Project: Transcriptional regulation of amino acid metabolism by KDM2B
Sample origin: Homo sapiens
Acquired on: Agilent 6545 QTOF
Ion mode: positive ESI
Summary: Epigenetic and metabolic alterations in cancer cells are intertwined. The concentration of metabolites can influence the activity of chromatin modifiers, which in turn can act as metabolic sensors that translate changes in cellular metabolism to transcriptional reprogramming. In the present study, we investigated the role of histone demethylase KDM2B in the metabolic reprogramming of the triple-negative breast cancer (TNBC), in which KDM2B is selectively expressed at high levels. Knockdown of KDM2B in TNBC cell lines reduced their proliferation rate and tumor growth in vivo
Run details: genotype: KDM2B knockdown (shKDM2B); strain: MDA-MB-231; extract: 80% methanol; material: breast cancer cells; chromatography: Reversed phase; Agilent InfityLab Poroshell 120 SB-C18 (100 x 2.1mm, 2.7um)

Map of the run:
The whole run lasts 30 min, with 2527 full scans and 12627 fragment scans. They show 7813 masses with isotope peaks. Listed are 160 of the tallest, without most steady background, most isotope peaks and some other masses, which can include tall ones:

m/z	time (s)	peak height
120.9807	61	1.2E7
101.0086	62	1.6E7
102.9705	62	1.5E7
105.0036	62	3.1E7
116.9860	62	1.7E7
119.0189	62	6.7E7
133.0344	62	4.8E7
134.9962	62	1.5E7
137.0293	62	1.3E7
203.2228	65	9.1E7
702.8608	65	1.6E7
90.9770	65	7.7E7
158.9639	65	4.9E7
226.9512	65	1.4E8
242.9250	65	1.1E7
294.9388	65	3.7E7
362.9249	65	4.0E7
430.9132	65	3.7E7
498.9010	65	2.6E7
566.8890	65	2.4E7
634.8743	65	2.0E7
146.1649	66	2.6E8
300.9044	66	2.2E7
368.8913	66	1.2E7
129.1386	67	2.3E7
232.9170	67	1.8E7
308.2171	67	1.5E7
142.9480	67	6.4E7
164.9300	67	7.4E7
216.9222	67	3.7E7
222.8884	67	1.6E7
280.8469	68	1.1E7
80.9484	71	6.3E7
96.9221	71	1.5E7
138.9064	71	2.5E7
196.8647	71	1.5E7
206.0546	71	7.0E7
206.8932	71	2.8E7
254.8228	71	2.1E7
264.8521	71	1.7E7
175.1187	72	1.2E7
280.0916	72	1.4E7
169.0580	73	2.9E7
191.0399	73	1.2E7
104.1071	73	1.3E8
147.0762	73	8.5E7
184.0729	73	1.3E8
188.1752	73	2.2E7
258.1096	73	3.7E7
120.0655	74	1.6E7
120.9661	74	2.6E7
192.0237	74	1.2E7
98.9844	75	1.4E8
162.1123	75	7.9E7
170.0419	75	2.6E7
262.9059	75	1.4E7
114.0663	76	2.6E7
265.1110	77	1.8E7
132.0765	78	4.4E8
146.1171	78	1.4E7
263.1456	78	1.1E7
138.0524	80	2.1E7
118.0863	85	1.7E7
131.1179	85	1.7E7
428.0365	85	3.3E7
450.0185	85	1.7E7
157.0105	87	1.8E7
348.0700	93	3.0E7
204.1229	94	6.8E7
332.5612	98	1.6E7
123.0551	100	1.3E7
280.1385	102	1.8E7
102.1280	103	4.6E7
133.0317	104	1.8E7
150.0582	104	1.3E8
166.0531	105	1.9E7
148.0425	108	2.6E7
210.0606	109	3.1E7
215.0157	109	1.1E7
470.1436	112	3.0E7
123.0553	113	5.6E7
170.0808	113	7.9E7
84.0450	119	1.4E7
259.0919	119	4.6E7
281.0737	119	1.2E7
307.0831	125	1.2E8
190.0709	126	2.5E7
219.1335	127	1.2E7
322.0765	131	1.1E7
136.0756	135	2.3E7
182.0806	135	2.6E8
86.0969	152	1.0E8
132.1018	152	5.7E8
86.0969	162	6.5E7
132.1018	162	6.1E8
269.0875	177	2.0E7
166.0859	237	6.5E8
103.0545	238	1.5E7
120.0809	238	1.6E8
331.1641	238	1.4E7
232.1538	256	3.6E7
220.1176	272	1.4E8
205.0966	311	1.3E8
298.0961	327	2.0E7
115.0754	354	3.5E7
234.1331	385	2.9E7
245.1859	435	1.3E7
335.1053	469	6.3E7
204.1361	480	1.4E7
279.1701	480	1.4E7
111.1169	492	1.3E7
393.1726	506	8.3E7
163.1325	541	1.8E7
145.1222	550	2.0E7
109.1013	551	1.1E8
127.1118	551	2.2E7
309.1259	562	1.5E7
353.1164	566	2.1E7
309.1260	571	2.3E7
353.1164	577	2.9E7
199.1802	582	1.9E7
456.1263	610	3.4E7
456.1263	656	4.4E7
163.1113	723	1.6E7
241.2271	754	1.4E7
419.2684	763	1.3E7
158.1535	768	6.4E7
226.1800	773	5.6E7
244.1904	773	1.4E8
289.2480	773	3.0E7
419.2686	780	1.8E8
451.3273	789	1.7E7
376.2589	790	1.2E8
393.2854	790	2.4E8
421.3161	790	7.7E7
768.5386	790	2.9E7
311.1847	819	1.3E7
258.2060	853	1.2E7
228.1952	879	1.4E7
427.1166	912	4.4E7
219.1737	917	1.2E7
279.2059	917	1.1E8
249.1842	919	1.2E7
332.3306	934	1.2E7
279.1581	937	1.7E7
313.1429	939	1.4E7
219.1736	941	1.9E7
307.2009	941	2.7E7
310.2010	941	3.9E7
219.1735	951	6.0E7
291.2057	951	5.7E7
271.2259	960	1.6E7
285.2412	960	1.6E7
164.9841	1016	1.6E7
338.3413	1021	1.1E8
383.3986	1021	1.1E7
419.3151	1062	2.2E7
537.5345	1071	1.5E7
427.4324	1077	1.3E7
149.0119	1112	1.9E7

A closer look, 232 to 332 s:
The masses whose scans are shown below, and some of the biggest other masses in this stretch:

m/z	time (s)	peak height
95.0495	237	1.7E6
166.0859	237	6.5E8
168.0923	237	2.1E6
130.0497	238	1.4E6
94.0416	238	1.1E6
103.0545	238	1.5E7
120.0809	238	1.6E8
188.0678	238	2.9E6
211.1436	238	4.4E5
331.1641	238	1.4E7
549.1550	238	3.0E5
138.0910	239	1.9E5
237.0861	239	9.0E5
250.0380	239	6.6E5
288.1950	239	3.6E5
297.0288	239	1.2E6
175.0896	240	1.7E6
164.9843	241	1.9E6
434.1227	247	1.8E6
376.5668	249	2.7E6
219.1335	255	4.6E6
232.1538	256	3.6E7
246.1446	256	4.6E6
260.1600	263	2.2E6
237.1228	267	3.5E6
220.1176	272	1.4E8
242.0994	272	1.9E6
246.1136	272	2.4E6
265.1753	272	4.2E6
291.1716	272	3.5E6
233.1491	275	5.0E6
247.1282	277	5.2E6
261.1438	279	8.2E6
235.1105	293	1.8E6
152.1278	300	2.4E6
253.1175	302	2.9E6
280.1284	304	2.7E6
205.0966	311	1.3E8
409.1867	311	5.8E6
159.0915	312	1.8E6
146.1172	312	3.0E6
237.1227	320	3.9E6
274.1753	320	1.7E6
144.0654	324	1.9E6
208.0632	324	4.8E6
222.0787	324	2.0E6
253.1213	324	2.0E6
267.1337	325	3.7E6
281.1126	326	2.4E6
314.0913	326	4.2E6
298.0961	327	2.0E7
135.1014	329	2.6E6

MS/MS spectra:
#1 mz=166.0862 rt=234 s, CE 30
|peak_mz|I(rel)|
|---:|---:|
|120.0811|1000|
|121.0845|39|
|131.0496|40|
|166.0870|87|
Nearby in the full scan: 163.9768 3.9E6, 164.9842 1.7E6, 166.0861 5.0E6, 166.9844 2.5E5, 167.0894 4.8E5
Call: C9H11NO2, seen as [M+H]+. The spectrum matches Phenylalanine, NC(Cc1ccccc1)C(=O)O (MSI level 2). (Organic acids and derivatives > Carboxylic acids and derivatives).
Peak formulas, by exact mass:
- 120.0811: C8H10N+ loss of CH2O2
- 131.0496: C9H7O+ loss of H2O + NH3
- 166.0870: precursor

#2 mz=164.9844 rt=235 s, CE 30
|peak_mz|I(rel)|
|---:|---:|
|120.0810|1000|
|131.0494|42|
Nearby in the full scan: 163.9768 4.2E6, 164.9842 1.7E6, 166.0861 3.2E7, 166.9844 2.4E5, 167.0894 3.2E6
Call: Reads as inorganic or metal-containing ion. (p = 0.80)

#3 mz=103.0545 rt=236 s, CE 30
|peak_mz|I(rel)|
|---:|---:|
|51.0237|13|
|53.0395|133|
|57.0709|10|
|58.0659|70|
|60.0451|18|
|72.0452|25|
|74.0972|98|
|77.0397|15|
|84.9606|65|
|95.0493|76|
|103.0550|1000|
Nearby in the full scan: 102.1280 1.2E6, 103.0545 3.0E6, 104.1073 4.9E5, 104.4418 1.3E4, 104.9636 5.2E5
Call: Fragments with one fitting formula: 51.0237 C4H3+. No confident formula. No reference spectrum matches.

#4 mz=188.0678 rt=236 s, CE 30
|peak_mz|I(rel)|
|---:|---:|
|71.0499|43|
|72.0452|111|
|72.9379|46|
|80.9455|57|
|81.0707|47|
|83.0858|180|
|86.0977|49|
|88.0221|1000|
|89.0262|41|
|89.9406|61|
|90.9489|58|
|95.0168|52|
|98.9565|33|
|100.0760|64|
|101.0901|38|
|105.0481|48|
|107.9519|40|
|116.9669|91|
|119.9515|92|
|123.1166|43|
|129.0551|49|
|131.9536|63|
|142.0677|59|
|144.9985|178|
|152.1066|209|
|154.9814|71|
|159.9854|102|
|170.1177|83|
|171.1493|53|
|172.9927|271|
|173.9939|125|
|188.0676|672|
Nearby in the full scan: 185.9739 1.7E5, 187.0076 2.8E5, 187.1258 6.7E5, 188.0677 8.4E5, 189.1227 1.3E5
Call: Elutes with scan 1, and together they fit one molecule, C9H11NO2, as [M+H]+ there and [M+Na]+ here. The ion is then C9H11NNaO2+.

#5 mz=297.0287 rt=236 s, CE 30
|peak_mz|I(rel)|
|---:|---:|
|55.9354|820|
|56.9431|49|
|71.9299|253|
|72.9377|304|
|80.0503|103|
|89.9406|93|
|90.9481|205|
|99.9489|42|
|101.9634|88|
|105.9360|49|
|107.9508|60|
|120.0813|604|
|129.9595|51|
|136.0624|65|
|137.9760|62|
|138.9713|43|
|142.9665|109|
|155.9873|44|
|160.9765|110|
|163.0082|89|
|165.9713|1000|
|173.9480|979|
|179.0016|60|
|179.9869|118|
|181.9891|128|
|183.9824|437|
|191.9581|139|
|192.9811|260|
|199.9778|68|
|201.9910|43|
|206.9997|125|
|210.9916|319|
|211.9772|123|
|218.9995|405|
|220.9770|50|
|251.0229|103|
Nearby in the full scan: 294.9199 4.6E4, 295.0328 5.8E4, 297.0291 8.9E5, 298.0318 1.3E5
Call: Reads as inorganic or metal-containing ion. (p = 0.80)

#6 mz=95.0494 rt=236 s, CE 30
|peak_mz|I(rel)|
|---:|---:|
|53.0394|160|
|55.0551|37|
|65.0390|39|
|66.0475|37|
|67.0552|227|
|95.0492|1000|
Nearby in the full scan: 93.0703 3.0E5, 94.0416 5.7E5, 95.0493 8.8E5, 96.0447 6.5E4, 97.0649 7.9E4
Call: [M+H]+ of C6H6O; best candidate, uncertain: Phenol, Oc1ccccc1. (p = 0.52).
Peak formulas, by exact mass:
- 53.0394: C4H5+ loss of C2H2O
- 65.0390: C5H5+ loss of CH2O
- 67.0552: C5H7+ loss of CO
- 95.0492: precursor
Chance of each structure for C6H6O [M+H]+:
- Phenol, Oc1ccccc1 52%
- bicyclo[2.2.0]hex-5-en-2-one, O=C1CC2C=CC12 7%
- hex-3-en-5-yn-2-one, C#CC=CC(C)=O 3%
- not listed 38%

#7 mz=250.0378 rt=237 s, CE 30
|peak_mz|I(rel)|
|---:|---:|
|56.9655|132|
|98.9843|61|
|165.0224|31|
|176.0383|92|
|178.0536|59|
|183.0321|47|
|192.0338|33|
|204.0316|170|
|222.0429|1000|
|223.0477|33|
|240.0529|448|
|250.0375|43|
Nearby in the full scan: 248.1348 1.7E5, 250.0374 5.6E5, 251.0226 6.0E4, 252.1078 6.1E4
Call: Probably not a sample metabolite as such: calcium adduct ion, CaC10H12NO4+. (p = 0.94)

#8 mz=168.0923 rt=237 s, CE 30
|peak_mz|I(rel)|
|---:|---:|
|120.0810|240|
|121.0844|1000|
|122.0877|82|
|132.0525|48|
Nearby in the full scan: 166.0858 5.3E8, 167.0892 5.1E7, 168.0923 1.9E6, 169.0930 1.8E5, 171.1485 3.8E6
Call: Ion formula probably C9H12NO2+. The selected precursor is its M+2 isotope peak.

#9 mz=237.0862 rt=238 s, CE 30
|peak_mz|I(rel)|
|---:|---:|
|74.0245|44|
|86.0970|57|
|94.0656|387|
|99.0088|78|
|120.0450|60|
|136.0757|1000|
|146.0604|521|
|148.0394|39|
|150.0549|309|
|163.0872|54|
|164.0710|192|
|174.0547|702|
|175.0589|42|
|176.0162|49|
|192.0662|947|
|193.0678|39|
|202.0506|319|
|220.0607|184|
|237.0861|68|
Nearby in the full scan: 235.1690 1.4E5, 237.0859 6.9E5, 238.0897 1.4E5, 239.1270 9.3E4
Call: Putatively Formylkynurenine (C11H12N2O4, [M+H]+): NC(CC(=O)c1ccccc1NC=O)C(=O)O. Class: Organic oxygen compounds > Organooxygen compounds.
Peak formulas, by exact mass:
- 74.0245: C2H4NO2+
- 94.0656: C6H8N+
- 99.0088: C4H3O3+
- 120.0450: C7H6NO+ (*c1ccccc1NC=O)
- 136.0757: C8H10NO+
- 146.0604: C9H8NO+ loss of C2H5NO3
- 148.0394: C8H6NO2+ (*C(=O)c1ccccc1NC=O)
- 150.0549: C8H8NO2+ (*C(=O)c1ccccc1NC=O)
- 163.0872: C9H11N2O+ loss of C2H2O3
- 164.0710: C9H10NO2+ (*CC(=O)c1ccccc1NC=O)
- 174.0547: C10H8NO2+ loss of CH5NO2
- 192.0662: C10H10NO3+ loss of CH3NO
- 202.0506: C11H8NO3+ loss of H2O + NH3
- 220.0607: C11H10NO4+ loss of NH3
- 237.0861: precursor

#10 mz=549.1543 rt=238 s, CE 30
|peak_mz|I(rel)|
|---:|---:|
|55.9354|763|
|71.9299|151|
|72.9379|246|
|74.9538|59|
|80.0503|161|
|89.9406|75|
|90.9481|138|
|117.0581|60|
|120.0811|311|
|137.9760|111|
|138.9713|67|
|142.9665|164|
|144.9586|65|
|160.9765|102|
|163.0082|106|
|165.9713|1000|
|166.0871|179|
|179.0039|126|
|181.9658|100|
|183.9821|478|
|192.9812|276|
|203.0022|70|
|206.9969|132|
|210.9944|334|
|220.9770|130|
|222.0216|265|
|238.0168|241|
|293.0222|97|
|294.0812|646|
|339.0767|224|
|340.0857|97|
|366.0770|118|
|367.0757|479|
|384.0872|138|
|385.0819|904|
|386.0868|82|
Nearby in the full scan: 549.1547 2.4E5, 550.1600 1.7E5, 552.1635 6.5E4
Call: Fragments with one fitting formula: 166.0871 C9H12NO2+, 120.0811 C8H10N+, 80.0503 C5H6N+. No confident formula. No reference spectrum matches.

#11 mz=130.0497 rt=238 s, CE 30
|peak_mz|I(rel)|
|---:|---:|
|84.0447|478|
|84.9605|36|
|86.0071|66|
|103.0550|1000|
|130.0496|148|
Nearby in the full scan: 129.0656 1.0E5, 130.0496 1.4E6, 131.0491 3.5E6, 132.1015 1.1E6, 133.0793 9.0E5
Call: Likely formula C5H7NO3 ([M+H]+, ion C5H8NO3+). Some main peaks are unassigned, so the spectrum may be mixed.

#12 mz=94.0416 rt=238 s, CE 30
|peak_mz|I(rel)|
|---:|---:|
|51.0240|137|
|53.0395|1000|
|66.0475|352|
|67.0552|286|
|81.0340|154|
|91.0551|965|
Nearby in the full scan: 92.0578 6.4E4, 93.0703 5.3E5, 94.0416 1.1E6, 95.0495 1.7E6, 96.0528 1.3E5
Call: Mass differences fit CO to 66.0475. Fragments with one fitting formula: 81.0340 C5H5O+. No confident formula. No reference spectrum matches.

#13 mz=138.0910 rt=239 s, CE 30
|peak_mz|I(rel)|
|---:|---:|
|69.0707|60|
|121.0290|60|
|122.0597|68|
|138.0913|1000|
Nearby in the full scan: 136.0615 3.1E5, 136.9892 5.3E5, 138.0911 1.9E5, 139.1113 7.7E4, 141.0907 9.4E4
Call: Likely formula C8H11NO ([M+H]+, ion C8H12NO+). (p = 0.83).
Peak formulas, by exact mass:
- 69.0707: C5H9+ loss of C3H3NO
- 122.0597: C7H8NO+ loss of CH4
- 138.0913: precursor
Chance of each structure for C8H11NO [M+H]+:
- 4-Dimethylaminophenol, CN(C)c1ccc(O)cc1 37%
- 2-Ethyl-3-hydroxy-6-methylpyridine, CCc1nc(C)ccc1O 13%
- 3-Dimethylaminophenol, CN(C)c1cccc(O)c1 5%
- not listed 45%

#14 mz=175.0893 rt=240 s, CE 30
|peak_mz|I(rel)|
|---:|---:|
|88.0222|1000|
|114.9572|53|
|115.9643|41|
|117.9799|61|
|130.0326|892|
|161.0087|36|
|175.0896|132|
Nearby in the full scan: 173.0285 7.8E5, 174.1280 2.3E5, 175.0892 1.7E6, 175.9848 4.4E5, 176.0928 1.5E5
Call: Likely formula C7H14N2OS ([M+H]+, ion C7H15N2OS+). (p = 0.89).
Peak formulas, by exact mass:
- 88.0222: C3H6NS+ loss of C4H9NO
- 130.0326: C5H8NOS+ loss of C2H7N
- 175.0896: precursor
Chance of each structure for C7H14N2OS [M+H]+:
- N,N-dimethylmorpholine-4-carbothioamide, CN(C)C(=S)N1CCOCC1 37%
- not listed 63%

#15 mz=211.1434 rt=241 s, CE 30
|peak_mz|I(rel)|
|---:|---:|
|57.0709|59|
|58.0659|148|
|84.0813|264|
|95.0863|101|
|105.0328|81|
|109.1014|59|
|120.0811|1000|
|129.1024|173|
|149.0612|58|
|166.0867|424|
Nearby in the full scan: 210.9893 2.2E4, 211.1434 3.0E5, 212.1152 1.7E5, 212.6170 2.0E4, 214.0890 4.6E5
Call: Ion formula C11H19N2O2+; adduct and structure open. (p = 1.00).
Peak formulas, by exact mass:
- 57.0709: C4H9+
- 58.0659: C3H8N+
- 84.0813: C5H10N+
- 95.0863: C7H11+
- 109.1014: C8H13+
- 120.0811: C8H10N+ loss of C3H9NO2
- 129.1024: C6H13N2O+ loss of C5H6O
- 166.0867: C9H12NO2+ loss of C2H7N

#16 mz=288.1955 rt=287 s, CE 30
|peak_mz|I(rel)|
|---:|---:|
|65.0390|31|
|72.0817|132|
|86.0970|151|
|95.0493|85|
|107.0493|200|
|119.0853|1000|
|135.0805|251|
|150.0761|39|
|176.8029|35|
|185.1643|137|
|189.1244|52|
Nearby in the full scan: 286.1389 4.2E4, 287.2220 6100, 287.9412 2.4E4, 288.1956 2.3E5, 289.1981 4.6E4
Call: Likely formula C18H22O2 ([M+NH4]+, ion C18H26NO2+). (p = 0.94). Class: Benzene and substituted derivatives.
Peak formulas, by exact mass:
- 95.0493: C6H7O+
- 107.0493: C7H7O+
- 119.0853: C9H11+
- 135.0805: C9H11O+
Chance of each structure for C18H22O2 [M+NH4]+:
- Dicumyl peroxide, CC(C)(OOC(C)(C)c1ccccc1)c1ccccc1 10%
- not listed 90%

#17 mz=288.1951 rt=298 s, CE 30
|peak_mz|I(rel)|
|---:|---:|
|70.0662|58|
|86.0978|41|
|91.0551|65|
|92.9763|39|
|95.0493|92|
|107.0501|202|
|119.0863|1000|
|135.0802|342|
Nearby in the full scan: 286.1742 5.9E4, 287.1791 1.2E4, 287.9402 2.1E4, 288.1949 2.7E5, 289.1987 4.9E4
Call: Likely formula C18H22O2 ([M+NH4]+, ion C18H26NO2+). (p = 0.98). Class: Benzene and substituted derivatives.
Peak formulas, by exact mass:
- 91.0551: C7H7+
- 95.0493: C6H7O+
- 107.0501: C7H7O+
- 119.0863: C9H11+
- 135.0802: C9H11O+
Chance of each structure for C18H22O2 [M+NH4]+:
- Dicumyl peroxide, CC(C)(OOC(C)(C)c1ccccc1)c1ccccc1 10%
- not listed 90%

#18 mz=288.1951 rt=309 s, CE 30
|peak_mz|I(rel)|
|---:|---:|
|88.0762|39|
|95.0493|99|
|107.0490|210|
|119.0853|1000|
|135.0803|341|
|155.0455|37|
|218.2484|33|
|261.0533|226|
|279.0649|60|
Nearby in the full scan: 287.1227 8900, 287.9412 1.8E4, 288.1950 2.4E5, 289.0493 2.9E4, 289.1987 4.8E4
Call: Ion formula C18H26NO2+; adduct and structure open. (p = 1.00). Class: Benzene and substituted derivatives.
Peak formulas, by exact mass:
- 95.0493: C6H7O+
- 107.0490: C7H7O+
- 119.0853: C9H11+
- 135.0803: C9H11O+

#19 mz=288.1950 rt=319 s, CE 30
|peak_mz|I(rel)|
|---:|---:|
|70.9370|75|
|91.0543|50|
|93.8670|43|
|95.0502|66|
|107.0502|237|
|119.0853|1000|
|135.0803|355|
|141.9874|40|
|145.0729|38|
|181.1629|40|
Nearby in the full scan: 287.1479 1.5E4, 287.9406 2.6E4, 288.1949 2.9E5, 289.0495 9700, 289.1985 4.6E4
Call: Likely formula C18H22O2 ([M+NH4]+, ion C18H26NO2+). (p = 0.97). Class: Benzene and substituted derivatives.
Peak formulas, by exact mass:
- 91.0543: C7H7+
- 95.0502: C6H7O+
- 107.0502: C7H7O+
- 119.0853: C9H11+
- 135.0803: C9H11O+
Chance of each structure for C18H22O2 [M+NH4]+:
- Dicumyl peroxide, CC(C)(OOC(C)(C)c1ccccc1)c1ccccc1 10%
- not listed 90%

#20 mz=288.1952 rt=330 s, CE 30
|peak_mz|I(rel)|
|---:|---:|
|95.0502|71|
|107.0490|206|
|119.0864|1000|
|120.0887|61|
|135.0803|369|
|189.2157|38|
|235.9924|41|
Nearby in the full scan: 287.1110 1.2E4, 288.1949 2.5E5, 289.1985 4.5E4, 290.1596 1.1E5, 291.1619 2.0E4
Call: Likely formula C18H22O2 ([M+NH4]+, ion C18H26NO2+). (p = 0.98). Class: Benzene and substituted derivatives.
Peak formulas, by exact mass:
- 95.0502: C6H7O+
- 107.0490: C7H7O+
- 119.0864: C9H11+
- 135.0803: C9H11O+
Chance of each structure for C18H22O2 [M+NH4]+:
- Dicumyl peroxide, CC(C)(OOC(C)(C)c1ccccc1)c1ccccc1 10%
- not listed 90%

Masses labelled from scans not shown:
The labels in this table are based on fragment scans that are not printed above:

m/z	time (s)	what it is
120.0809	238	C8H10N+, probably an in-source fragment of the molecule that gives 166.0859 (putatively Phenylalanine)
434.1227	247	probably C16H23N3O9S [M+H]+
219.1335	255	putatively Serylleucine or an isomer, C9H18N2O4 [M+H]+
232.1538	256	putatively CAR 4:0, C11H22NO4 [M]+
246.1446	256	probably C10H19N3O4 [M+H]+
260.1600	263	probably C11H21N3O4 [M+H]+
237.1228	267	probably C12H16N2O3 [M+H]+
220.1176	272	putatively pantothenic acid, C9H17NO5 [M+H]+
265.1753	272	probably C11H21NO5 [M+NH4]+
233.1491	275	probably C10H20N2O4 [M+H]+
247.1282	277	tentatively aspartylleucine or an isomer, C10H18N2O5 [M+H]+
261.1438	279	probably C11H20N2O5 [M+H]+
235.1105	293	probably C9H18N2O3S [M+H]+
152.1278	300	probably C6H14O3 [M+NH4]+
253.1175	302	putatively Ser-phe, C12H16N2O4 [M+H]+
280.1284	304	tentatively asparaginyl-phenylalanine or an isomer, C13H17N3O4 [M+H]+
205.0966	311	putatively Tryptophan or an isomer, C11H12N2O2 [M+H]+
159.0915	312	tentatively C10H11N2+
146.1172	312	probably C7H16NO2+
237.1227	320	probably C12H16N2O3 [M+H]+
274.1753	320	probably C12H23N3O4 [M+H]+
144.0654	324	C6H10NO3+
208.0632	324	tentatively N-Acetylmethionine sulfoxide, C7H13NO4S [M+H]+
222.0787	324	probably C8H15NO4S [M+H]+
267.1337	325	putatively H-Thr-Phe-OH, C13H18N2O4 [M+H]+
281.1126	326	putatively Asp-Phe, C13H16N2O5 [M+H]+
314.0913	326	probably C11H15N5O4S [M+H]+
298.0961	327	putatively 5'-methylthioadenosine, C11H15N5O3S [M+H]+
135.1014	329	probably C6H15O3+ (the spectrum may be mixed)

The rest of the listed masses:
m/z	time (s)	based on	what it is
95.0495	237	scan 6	tentatively Phenol, C6H6O [M+H]+
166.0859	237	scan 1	putatively Phenylalanine, C9H11NO2 [M+H]+
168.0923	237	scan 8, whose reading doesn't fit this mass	unlabelled
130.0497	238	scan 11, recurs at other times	probably C5H7NO3 [M+H]+ (the spectrum may be mixed) (perhaps background, or a peak's tail)
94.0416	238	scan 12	unlabelled
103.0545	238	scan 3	unlabelled
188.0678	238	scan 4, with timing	probably [M+Na]+ of the molecule that gives 166.0859 (putatively Phenylalanine)
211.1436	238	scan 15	C11H19N2O2+
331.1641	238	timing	probably [2M+H]+ of the molecule that gives 166.0859 (putatively Phenylalanine)
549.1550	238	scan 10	unlabelled
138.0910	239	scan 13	probably C8H11NO [M+H]+
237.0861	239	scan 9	putatively Formylkynurenine, C11H12N2O4 [M+H]+
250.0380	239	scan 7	probably a calcium adduct ion
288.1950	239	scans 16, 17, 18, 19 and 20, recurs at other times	probably C18H22O2 [M+NH4]+ (perhaps background, or a peak's tail)
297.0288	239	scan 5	probably an inorganic or metal-containing ion
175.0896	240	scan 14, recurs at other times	probably C7H14N2OS [M+H]+ (perhaps background, or a peak's tail)
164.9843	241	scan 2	probably an inorganic or metal-containing ion
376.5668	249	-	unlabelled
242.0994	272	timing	probably [M+Na]+ of the molecule that gives 220.1176 (putatively pantothenic acid)
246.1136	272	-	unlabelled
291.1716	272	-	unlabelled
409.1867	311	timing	probably [2M+H]+ of the molecule that gives 205.0966 (putatively Tryptophan or an isomer)
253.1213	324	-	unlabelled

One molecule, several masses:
- At 237 s, 4 masses probably come from one molecule, putatively Phenylalanine (C9H11NO2): 166.0859 [M+H]+, 188.0678 [M+Na]+, 331.1641 [2M+H]+ and 120.0809 fragment.
- At 272 s, 2 masses probably come from one molecule, putatively pantothenic acid (C9H17NO5): 220.1176 [M+H]+ and 242.0994 [M+Na]+.
- At 311 s, 2 masses probably come from one molecule, putatively Tryptophan or an isomer (C11H12N2O2): 205.0966 [M+H]+ and 409.1867 [2M+H]+.